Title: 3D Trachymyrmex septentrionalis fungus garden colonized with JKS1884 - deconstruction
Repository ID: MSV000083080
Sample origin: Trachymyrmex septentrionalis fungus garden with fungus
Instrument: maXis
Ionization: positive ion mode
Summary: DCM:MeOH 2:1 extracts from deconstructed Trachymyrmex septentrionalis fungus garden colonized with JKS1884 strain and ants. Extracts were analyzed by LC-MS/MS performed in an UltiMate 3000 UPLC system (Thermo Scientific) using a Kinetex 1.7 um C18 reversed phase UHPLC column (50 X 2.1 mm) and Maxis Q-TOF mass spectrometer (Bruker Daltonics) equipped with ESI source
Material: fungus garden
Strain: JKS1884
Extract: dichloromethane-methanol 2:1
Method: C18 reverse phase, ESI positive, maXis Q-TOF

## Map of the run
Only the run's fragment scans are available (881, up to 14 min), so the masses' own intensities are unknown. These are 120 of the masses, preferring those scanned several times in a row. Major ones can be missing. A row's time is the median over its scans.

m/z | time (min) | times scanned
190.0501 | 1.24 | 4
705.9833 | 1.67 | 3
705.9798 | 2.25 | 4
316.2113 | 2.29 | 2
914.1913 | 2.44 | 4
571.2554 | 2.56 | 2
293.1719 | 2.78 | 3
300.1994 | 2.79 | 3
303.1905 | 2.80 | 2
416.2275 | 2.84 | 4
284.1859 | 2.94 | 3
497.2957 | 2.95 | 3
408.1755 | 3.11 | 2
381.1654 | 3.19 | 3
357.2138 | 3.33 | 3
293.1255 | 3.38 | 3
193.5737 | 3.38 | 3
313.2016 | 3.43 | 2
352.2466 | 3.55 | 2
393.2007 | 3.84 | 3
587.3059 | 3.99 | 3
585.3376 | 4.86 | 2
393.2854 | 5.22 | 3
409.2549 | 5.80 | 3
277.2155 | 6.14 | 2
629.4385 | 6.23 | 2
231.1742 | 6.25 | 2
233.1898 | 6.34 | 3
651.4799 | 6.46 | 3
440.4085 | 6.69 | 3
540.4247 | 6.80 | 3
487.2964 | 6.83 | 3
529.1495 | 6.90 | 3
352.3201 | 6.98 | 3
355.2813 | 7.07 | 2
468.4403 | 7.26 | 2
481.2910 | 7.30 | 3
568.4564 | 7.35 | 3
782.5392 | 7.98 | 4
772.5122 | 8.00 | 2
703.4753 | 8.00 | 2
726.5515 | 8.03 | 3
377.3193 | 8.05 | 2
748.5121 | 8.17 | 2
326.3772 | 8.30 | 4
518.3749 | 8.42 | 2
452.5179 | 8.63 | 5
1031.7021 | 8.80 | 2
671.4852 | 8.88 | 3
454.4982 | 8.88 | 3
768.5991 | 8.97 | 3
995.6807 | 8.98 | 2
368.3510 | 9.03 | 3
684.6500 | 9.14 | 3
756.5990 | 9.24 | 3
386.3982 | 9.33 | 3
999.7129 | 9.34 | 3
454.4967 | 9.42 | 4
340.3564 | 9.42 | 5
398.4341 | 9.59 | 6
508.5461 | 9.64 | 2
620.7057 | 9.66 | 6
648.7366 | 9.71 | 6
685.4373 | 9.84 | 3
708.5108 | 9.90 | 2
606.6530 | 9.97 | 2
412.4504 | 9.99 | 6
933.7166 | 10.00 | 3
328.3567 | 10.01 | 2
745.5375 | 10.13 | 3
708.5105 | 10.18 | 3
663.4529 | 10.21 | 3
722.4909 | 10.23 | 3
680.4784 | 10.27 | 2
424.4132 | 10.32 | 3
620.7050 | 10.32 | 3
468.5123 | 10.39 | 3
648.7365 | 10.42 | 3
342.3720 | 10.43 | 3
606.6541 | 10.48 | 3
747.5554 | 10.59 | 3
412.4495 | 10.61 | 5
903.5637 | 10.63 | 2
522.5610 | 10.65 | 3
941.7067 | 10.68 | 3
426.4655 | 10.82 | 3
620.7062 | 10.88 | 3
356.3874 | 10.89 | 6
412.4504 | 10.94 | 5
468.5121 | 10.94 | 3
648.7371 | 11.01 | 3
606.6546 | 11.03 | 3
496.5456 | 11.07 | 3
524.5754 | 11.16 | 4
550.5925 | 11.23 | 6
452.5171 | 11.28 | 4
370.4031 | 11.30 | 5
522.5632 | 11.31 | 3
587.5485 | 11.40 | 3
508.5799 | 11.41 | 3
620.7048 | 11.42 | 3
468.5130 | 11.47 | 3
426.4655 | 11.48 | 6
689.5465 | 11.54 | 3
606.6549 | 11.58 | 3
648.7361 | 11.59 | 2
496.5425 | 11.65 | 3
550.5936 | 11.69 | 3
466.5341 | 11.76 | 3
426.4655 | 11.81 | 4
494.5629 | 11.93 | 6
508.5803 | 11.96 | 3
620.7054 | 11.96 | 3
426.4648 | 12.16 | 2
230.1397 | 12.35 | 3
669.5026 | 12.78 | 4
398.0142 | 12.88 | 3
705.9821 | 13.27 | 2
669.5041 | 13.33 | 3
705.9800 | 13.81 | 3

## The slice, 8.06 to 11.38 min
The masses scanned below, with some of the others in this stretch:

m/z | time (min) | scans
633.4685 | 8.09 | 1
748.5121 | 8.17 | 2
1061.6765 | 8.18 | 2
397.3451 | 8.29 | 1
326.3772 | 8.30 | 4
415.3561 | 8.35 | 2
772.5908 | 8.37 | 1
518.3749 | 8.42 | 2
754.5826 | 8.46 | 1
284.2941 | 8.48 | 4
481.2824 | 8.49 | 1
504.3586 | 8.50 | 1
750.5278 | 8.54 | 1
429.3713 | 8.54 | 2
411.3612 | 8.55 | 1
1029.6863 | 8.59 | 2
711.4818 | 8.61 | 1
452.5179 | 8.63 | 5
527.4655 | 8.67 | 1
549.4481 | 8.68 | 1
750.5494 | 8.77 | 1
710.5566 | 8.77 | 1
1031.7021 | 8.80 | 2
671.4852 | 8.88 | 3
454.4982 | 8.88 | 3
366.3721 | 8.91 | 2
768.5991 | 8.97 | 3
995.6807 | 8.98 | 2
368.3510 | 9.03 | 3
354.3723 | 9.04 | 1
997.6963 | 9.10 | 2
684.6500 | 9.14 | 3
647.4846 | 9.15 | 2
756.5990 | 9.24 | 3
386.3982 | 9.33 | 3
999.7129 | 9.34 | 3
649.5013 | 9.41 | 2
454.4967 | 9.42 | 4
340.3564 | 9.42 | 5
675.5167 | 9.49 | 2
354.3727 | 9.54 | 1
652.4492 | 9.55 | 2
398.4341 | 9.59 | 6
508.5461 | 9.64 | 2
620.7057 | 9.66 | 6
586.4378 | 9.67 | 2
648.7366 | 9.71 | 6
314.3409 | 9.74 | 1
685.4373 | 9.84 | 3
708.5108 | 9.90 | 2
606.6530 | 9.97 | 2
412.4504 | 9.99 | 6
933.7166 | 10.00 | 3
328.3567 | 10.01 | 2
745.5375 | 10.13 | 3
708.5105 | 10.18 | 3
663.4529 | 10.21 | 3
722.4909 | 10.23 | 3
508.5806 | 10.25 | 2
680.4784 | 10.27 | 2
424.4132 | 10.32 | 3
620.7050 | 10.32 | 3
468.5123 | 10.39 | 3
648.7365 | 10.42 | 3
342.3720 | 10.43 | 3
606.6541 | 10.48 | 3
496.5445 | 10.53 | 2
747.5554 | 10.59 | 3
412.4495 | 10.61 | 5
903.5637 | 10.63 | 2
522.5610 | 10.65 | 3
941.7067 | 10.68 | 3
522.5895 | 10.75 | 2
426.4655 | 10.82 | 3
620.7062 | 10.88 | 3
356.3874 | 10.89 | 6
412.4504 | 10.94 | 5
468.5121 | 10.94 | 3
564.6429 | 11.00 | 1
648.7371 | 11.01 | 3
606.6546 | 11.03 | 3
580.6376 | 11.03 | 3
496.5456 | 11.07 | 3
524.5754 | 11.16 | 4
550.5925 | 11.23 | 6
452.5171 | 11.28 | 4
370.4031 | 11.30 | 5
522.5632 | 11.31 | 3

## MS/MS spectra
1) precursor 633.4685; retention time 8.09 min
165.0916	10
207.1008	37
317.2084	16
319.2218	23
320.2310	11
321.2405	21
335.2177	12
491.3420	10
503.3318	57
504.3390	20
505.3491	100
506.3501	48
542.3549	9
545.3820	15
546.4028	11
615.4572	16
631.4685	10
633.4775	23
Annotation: Tentative composition C36H66NaO7+. This spectrum alone may not be enough to confirm it. (p = 0.53).
Peak assignments:
633.4775 = C36H66NaO7+ precursor
615.4572 = C36H64NaO6+
545.3820 = C31H54NaO6+
505.3491 = C28H50NaO6+
321.2405 = C18H34NaO3+
317.2084 = C18H30NaO3+
207.1008 = C12H15O3+
165.0916 = C10H13O2+

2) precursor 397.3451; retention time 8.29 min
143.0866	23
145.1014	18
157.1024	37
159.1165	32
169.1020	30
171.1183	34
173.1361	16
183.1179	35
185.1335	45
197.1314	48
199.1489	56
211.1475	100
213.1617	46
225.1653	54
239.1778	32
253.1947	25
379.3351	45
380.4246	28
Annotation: Composition C28H45O+; not identified further. (p = 1.00). Class: Steroids and steroid derivatives.
Peak assignments:
379.3351 = C28H43+
253.1947 = C19H25+
225.1653 = C17H21+
211.1475 = C16H19+
199.1489 = C15H19+
185.1335 = C14H17+
183.1179 = C14H15+
169.1020 = C13H13+
159.1165 = C12H15+
157.1024 = C12H13+
145.1014 = C11H13+
143.0866 = C11H11+

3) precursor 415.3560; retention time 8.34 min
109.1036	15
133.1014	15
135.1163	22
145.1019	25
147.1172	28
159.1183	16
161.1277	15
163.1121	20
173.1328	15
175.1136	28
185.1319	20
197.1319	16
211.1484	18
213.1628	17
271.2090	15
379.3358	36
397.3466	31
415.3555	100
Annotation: Composition C28H47O2+; not identified further. (p = 0.99). Class: Steroids and steroid derivatives.
Ranked candidates for C28H46O2 [M+H]+:
CC(C)C(C)C=CC(C)C1CCC2C3CC=C4CC(O)CCC4(C)C3CC(O)C12C, p=0.10
5alpha-ergosta-7,22-diene-3beta,5-diol, CC(C)C(C)C=CC(C)C1CCC2C3=CCC4(O)CC(O)CCC4(C)C3CCC21C, p=0.07
CC(C)C(C)C=CC(C)C1CCC2C3CCC4CC(O)CCC4(C)C3C(=O)CC12C, p=0.04
something else, p=0.79
Peak assignments:
415.3555 = C28H47O2+ precursor
397.3466 = C28H45O+
379.3358 = C28H43+
211.1484 = C16H19+
197.1319 = C15H17+
185.1319 = C14H17+
173.1328 = C13H17+
163.1121 = C11H15O+
147.1172 = C11H15+
145.1019 = C11H13+
135.1163 = C10H15+
133.1014 = C10H13+

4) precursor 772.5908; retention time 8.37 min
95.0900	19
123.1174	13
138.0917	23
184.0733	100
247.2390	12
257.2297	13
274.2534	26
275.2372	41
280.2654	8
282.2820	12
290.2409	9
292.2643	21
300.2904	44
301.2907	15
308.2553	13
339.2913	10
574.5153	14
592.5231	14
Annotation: Small ions: 138.0917 C8H12NO+, 123.1174 C9H15+. No confident formula. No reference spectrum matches.

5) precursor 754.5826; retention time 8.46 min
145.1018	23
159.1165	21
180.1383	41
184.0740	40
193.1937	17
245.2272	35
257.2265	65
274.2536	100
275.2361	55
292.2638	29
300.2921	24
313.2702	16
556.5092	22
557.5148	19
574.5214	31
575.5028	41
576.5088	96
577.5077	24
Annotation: Neutral losses: C6H12O6 to 574.5214. Small ions: 159.1165 C12H15+, 145.1018 C11H13+. No confident formula. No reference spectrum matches.

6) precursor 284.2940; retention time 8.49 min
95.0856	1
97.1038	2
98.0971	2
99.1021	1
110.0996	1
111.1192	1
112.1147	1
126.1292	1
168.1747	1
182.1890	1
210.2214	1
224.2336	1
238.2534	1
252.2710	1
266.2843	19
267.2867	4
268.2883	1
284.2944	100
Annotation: Likely formula C18H37NO ([M+H]+, ion C18H38NO+). (p = 0.97).
Ranked candidates for C18H37NO [M+H]+:
N-octadecylidenehydroxylamine, CCCCCCCCCCCCCCCCCC=NO, p=0.32
N-octadecan-2-ylidenehydroxylamine, CCCCCCCCCCCCCCCCC(C)=NO, p=0.13
something else, p=0.55
Peak assignments:
284.2944 = C18H38NO+ precursor
266.2843 = C18H36N+
98.0971 = C6H12N+

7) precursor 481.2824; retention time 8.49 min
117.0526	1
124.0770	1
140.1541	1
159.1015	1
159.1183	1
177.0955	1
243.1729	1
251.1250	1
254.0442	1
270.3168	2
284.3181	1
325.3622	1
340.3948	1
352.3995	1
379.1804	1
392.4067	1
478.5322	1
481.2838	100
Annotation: Composition C28H43NaO3P+; not identified further. This ion alone may not settle the call.

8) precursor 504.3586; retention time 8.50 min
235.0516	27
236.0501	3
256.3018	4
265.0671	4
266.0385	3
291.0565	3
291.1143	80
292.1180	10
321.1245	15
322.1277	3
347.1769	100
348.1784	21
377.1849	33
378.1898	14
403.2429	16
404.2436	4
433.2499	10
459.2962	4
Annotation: [M+NH4]+ of C30H47O3P; best candidate, uncertain: bis(2,4-ditert-butylphenyl) ethyl phosphite, CCOP(Oc1ccc(C(C)(C)C)cc1C(C)(C)C)Oc1ccc(C(C)(C)C)cc1C(C)(C)C. This scan alone may not settle the call. (p = 0.57).
Ranked candidates for C30H47O3P [M+NH4]+:
bis(2,4-ditert-butylphenyl) ethyl phosphite, CCOP(Oc1ccc(C(C)(C)C)cc1C(C)(C)C)Oc1ccc(C(C)(C)C)cc1C(C)(C)C, p=0.57
something else, p=0.43
Peak assignments:
347.1769 = C20H28O3P+
291.1143 = C16H20O3P+
235.0516 = C12H12O3P+

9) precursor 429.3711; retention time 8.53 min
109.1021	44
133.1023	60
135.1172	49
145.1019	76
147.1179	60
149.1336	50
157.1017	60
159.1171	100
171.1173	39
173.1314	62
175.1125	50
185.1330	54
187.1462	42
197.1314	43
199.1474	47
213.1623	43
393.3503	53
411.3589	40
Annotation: Composition C29H49O2+; not identified further. (p = 0.97). Class: Steroids and steroid derivatives. This scan alone may not settle the call.
Peak assignments:
393.3503 = C29H45+
199.1474 = C15H19+
185.1330 = C14H17+
175.1125 = C12H15O+
171.1173 = C13H15+
159.1171 = C12H15+
157.1017 = C12H13+
149.1336 = C11H17+
147.1179 = C11H15+
145.1019 = C11H13+
135.1172 = C10H15+
133.1023 = C10H13+
109.1021 = C8H13+

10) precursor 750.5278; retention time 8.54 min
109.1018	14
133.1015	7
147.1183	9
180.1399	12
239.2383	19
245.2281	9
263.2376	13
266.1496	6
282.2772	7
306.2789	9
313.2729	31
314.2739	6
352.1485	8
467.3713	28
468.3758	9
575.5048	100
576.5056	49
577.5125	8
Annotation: Tentative composition C39H77NO10P+.
Peak assignments:
575.5048 = C37H67O4+
467.3713 = C28H51O5+
313.2729 = C19H37O3+
306.2789 = C20H36NO+
263.2376 = C18H31O+
245.2281 = C18H29+
239.2383 = C16H31O+
133.1015 = C10H13+
109.1018 = C8H13+

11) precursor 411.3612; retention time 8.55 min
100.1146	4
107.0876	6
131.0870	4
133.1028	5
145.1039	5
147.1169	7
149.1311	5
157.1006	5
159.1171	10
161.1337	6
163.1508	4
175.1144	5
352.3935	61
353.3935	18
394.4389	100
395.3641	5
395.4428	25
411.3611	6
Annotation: Tentative composition C29H47O+. This ion alone may not settle the call. Some main peaks are unassigned, so the spectrum may be mixed.

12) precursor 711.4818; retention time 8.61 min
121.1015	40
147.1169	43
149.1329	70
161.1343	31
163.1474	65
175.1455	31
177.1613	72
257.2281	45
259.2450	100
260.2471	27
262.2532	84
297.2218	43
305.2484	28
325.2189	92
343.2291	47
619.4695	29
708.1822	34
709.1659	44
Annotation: Small ions: 149.1329 C11H17+, 147.1169 C11H15+, 121.1015 C9H13+. No confident formula. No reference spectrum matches.

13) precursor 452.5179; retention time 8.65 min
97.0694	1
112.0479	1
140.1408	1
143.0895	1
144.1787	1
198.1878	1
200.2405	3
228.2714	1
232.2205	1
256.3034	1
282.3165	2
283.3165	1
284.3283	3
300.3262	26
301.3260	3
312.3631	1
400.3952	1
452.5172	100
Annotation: Tentative composition C31H66N+.

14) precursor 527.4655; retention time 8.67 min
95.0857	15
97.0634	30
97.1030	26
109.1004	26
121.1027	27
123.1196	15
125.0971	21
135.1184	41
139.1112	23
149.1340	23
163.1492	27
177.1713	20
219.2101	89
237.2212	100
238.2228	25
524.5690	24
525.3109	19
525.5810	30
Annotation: Small ions: 163.1492 C12H19+, 125.0971 C8H13O+, 95.0857 C7H11+. No confident formula. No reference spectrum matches.

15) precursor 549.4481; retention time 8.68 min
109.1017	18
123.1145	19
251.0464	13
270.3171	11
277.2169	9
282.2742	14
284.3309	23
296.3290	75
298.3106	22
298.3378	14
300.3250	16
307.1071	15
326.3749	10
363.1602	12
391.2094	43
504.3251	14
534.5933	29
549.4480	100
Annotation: Composition C32H62NaO5+; not identified further. This ion alone may not settle the call. Some main peaks are unassigned, so the spectrum may be mixed.

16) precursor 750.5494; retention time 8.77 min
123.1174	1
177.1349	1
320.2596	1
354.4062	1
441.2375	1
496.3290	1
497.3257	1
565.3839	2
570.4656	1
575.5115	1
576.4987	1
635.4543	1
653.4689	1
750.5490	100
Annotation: Tentative composition C41H77NNaO9+. (p = 0.89). Class: Sphingolipids. This scan alone may not settle the call.
Peak assignments:
750.5490 = C41H77NNaO9+ precursor
496.3290 = C27H46NO7+
320.2596 = C20H34NO2+
123.1174 = C9H15+

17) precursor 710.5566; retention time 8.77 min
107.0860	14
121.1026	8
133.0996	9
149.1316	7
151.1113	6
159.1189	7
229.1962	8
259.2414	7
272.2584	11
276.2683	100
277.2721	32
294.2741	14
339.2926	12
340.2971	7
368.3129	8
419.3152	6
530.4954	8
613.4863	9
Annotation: Likely the lipid HexCer 35:3;O2 (C41H75NO8, [M+H]+). (p = 0.75).
Peak assignments:
613.4863 = C39H65O5+
530.4954 = C35H64NO2+
419.3152 = C26H43O4+
339.2926 = C24H37N+•
276.2683 = C19H34N+
272.2584 = C16H34NO2+
259.2414 = C19H31+
229.1962 = C17H25+
151.1113 = C10H15O+
107.0860 = C8H11+

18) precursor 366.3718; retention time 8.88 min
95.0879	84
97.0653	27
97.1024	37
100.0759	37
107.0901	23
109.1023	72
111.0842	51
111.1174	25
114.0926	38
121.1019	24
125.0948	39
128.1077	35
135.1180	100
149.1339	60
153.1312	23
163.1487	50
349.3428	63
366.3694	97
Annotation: Small ions: 163.1487 C12H19+, 128.1077 C7H14NO+, 121.1019 C9H13+, 111.1174 C8H15+, 97.0653 C6H9O+. No confident formula. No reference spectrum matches.

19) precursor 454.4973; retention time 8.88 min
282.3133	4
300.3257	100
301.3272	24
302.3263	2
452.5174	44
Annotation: Tentative composition C30H64NO+. (p = 0.81).
Peak assignments:
300.3257 = C19H42NO+

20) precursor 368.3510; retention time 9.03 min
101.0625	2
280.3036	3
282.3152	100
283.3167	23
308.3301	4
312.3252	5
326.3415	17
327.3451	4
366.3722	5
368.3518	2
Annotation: Composition C23H46NO2+; not identified further. (p = 0.99).
Peak assignments:
368.3518 = C23H46NO2+ precursor
326.3415 = C21H44NO+
312.3252 = C20H42NO+
282.3152 = C19H40N+

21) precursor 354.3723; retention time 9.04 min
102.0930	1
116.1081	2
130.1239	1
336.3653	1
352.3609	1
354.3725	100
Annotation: Likely formula C23H47NO ([M+H]+, ion C23H48NO+). (p = 0.91).
Ranked candidates for C23H47NO [M+H]+:
N,N-dimethylhenicosanamide, CCCCCCCCCCCCCCCCCCCCC(=O)N(C)C, p=0.21
N-methyldocosanamide, CCCCCCCCCCCCCCCCCCCCCC(=O)NC, p=0.04
something else, p=0.75
Peak assignments:
354.3725 = C23H48NO+ precursor
130.1239 = C7H16NO+
116.1081 = C6H14NO+

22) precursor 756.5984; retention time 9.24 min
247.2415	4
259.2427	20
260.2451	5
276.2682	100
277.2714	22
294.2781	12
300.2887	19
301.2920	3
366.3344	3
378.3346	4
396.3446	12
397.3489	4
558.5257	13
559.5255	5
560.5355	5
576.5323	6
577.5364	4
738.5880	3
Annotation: Likely formula C43H81NO9 ([M+H]+, ion C43H82NO9+). (p = 1.00). Class: Sphingolipids.
Peak assignments:
559.5255 = C41H67+
558.5257 = C37H68NO2+
300.2887 = C18H38NO2+
294.2781 = C19H36NO+
276.2682 = C19H34N+
259.2427 = C19H31+

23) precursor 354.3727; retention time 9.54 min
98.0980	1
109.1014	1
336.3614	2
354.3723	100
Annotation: Composition C23H48NO+; not identified further. (p = 1.00).
Peak assignments:
354.3723 = C23H48NO+ precursor
336.3614 = C23H46N+
109.1014 = C8H13+

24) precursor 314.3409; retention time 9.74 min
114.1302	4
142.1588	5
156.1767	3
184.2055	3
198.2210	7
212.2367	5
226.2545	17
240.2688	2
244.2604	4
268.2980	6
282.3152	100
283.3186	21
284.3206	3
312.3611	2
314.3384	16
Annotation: Likely formula C20H43NO ([M+H]+, ion C20H44NO+). (p = 0.92).
Peak assignments:
282.3152 = C19H40N+
226.2545 = C15H32N+
212.2367 = C14H30N+
198.2210 = C13H28N+
142.1588 = C9H20N+

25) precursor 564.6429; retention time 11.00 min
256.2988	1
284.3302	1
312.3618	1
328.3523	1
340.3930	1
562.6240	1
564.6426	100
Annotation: Composition C39H82N+; not identified further. (p = 0.90). Class: Organonitrogen compounds.
Ranked candidates:
ethyl-methyl-dioctadecylazanium, CCCCCCCCCCCCCCCCCC[N+](C)(CC)CCCCCCCCCCCCCCCCCC as [M]+, p=0.12
CCCCCCCCCCCCCCCCCCCC[N+](C)(C)CCCCCCCCCCCCCCCCC as [M]+ (in silico), p=0.11
N-methyl-N-octadecylicosan-1-amine, CCCCCCCCCCCCCCCCCCCCN(C)CCCCCCCCCCCCCCCCCC as [M+H]+, p=0.10
something else, p=0.67
Peak assignments:
564.6426 = C39H82N+ precursor
340.3930 = C23H50N+
312.3618 = C21H46N+
284.3302 = C19H42N+

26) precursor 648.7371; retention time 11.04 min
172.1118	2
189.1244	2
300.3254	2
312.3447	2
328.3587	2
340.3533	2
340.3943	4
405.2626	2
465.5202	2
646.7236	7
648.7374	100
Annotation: Tentative composition C45H94N+.

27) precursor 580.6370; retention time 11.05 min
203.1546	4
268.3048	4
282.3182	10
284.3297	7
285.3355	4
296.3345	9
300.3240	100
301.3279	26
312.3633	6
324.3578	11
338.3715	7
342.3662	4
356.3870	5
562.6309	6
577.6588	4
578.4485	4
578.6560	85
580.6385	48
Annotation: Tentative composition C39H82NO+. This scan alone may not settle the call.

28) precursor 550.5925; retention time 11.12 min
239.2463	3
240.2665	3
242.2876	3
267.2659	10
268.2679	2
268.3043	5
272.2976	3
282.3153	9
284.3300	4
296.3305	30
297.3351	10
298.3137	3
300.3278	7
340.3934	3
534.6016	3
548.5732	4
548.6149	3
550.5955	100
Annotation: Tentative composition C37H76NO+. This scan alone may not settle the call. (p = 0.78).
Peak assignments:
550.5955 = C37H76NO+ precursor
340.3934 = C23H50N+
300.3278 = C19H42NO+
296.3305 = C20H42N+
282.3153 = C19H40N+

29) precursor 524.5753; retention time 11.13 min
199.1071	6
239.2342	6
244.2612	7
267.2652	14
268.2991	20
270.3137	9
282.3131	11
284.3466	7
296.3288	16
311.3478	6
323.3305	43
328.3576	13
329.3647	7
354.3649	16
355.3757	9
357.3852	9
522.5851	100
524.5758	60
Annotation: Tentative composition C35H74NO+. This scan alone may not settle the call.

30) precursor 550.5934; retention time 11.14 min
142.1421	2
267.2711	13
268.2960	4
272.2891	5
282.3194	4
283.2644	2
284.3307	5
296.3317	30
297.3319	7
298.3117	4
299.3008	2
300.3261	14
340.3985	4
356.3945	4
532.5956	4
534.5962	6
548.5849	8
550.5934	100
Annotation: Tentative composition C37H76NO+.

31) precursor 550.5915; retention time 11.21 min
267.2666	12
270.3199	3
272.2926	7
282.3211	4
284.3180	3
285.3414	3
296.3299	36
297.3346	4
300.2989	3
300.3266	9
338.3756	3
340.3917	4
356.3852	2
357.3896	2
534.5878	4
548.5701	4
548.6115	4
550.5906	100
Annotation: Tentative composition C37H76NO+. This scan alone may not settle the call.

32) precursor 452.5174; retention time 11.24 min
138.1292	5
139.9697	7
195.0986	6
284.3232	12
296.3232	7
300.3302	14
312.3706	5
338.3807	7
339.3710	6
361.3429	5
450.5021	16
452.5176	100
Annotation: Tentative composition C31H66N+.

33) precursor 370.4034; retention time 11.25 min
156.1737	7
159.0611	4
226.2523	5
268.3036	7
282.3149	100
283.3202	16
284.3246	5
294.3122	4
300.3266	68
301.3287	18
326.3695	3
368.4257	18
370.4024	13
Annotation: Tentative composition C24H52NO+. This scan alone may not settle the call. (p = 0.76).
Peak assignments:
370.4024 = C24H52NO+ precursor
300.3266 = C19H42NO+
282.3149 = C19H40N+
226.2523 = C15H32N+

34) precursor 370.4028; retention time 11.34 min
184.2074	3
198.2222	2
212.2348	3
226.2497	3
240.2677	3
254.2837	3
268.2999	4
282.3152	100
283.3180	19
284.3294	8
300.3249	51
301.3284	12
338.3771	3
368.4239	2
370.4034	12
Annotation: Composition C24H52NO+; not identified further. (p = 0.99). Class: Organonitrogen compounds.
Peak assignments:
370.4034 = C24H52NO+ precursor
300.3249 = C19H42NO+
282.3152 = C19H40N+
268.2999 = C18H38N+

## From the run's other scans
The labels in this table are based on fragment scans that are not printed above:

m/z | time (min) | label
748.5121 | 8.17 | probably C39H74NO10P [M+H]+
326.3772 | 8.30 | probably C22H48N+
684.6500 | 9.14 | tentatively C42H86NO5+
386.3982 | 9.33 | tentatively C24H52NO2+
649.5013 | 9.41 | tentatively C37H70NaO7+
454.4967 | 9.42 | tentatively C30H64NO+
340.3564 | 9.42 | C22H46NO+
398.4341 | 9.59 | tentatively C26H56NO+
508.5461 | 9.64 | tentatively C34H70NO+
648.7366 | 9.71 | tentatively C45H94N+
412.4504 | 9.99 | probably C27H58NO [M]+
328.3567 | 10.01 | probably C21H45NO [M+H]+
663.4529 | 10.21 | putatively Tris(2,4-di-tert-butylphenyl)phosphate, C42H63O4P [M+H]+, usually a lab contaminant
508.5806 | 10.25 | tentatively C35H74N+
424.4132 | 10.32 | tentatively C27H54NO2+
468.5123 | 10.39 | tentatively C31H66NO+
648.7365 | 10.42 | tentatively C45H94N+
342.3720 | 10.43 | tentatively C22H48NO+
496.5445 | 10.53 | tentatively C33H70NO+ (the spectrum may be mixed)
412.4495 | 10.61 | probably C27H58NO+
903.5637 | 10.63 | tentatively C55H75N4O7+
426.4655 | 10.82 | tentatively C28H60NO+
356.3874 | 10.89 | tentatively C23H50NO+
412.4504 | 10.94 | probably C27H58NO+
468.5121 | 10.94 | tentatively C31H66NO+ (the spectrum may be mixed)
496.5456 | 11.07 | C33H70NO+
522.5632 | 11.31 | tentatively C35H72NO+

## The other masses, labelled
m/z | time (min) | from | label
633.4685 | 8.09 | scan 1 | tentatively C36H66NaO7+
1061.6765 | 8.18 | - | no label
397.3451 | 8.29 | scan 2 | C28H45O+
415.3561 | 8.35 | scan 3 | C28H47O2+
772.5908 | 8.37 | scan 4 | no label
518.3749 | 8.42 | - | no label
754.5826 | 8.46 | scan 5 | no label
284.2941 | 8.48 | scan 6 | probably C18H37NO [M+H]+
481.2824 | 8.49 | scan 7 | probably C28H43NaO3P+
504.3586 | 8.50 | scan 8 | tentatively bis(2,4-ditert-butylphenyl) ethyl phosphite, C30H47O3P [M+NH4]+, usually a lab contaminant
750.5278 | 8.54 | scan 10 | tentatively C39H77NO10P+
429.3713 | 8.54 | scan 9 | probably C29H49O2+
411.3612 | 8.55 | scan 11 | tentatively C29H47O+ (the spectrum may be mixed)
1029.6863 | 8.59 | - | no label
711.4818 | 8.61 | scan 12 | no label
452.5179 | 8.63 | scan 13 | tentatively C31H66N+
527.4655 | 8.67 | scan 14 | no label
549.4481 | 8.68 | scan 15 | probably C32H62NaO5+ (the spectrum may be mixed)
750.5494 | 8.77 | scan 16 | tentatively C41H77NNaO9+
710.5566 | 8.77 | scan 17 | likely HexCer 35:3;O2, C41H75NO8 [M+H]+
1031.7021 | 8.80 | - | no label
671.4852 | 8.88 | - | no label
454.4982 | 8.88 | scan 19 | tentatively C30H64NO+
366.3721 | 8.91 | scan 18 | no label
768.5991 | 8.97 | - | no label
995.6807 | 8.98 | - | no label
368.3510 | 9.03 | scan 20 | C23H46NO2+
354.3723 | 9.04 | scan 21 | probably C23H47NO [M+H]+
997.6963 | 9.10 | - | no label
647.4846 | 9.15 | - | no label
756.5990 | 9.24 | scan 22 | probably C43H81NO9 [M+H]+
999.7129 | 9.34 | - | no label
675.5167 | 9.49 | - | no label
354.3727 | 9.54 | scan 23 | C23H48NO+
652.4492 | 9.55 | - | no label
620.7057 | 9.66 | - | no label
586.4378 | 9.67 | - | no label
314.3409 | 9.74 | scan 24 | probably C20H43NO [M+H]+
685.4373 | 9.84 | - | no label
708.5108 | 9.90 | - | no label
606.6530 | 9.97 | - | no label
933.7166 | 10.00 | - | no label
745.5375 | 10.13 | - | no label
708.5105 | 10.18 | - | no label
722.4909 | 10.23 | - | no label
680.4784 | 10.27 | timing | probably [M+NH4]+ of the molecule that gives 663.4529 (putatively Tris(2,4-di-tert-butylphenyl)phosphate), usually a lab contaminant
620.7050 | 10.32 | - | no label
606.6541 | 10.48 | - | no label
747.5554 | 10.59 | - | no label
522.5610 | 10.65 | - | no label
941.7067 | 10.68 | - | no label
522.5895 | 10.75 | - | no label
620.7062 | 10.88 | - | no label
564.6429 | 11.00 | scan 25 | C39H82N+
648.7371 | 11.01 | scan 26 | tentatively C45H94N+
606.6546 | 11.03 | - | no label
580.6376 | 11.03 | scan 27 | tentatively C39H82NO+
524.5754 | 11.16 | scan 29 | tentatively C35H74NO+
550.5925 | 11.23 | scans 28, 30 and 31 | tentatively C37H76NO+
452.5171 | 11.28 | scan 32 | tentatively C31H66N+
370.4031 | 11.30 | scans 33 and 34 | tentatively C24H52NO+

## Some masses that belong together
- At 10.21 min, 2 masses probably come from one molecule, putatively Tris(2,4-di-tert-butylphenyl)phosphate (C42H63O4P), usually a lab contaminant: 663.4529 [M+H]+ and 680.4784 [M+NH4]+.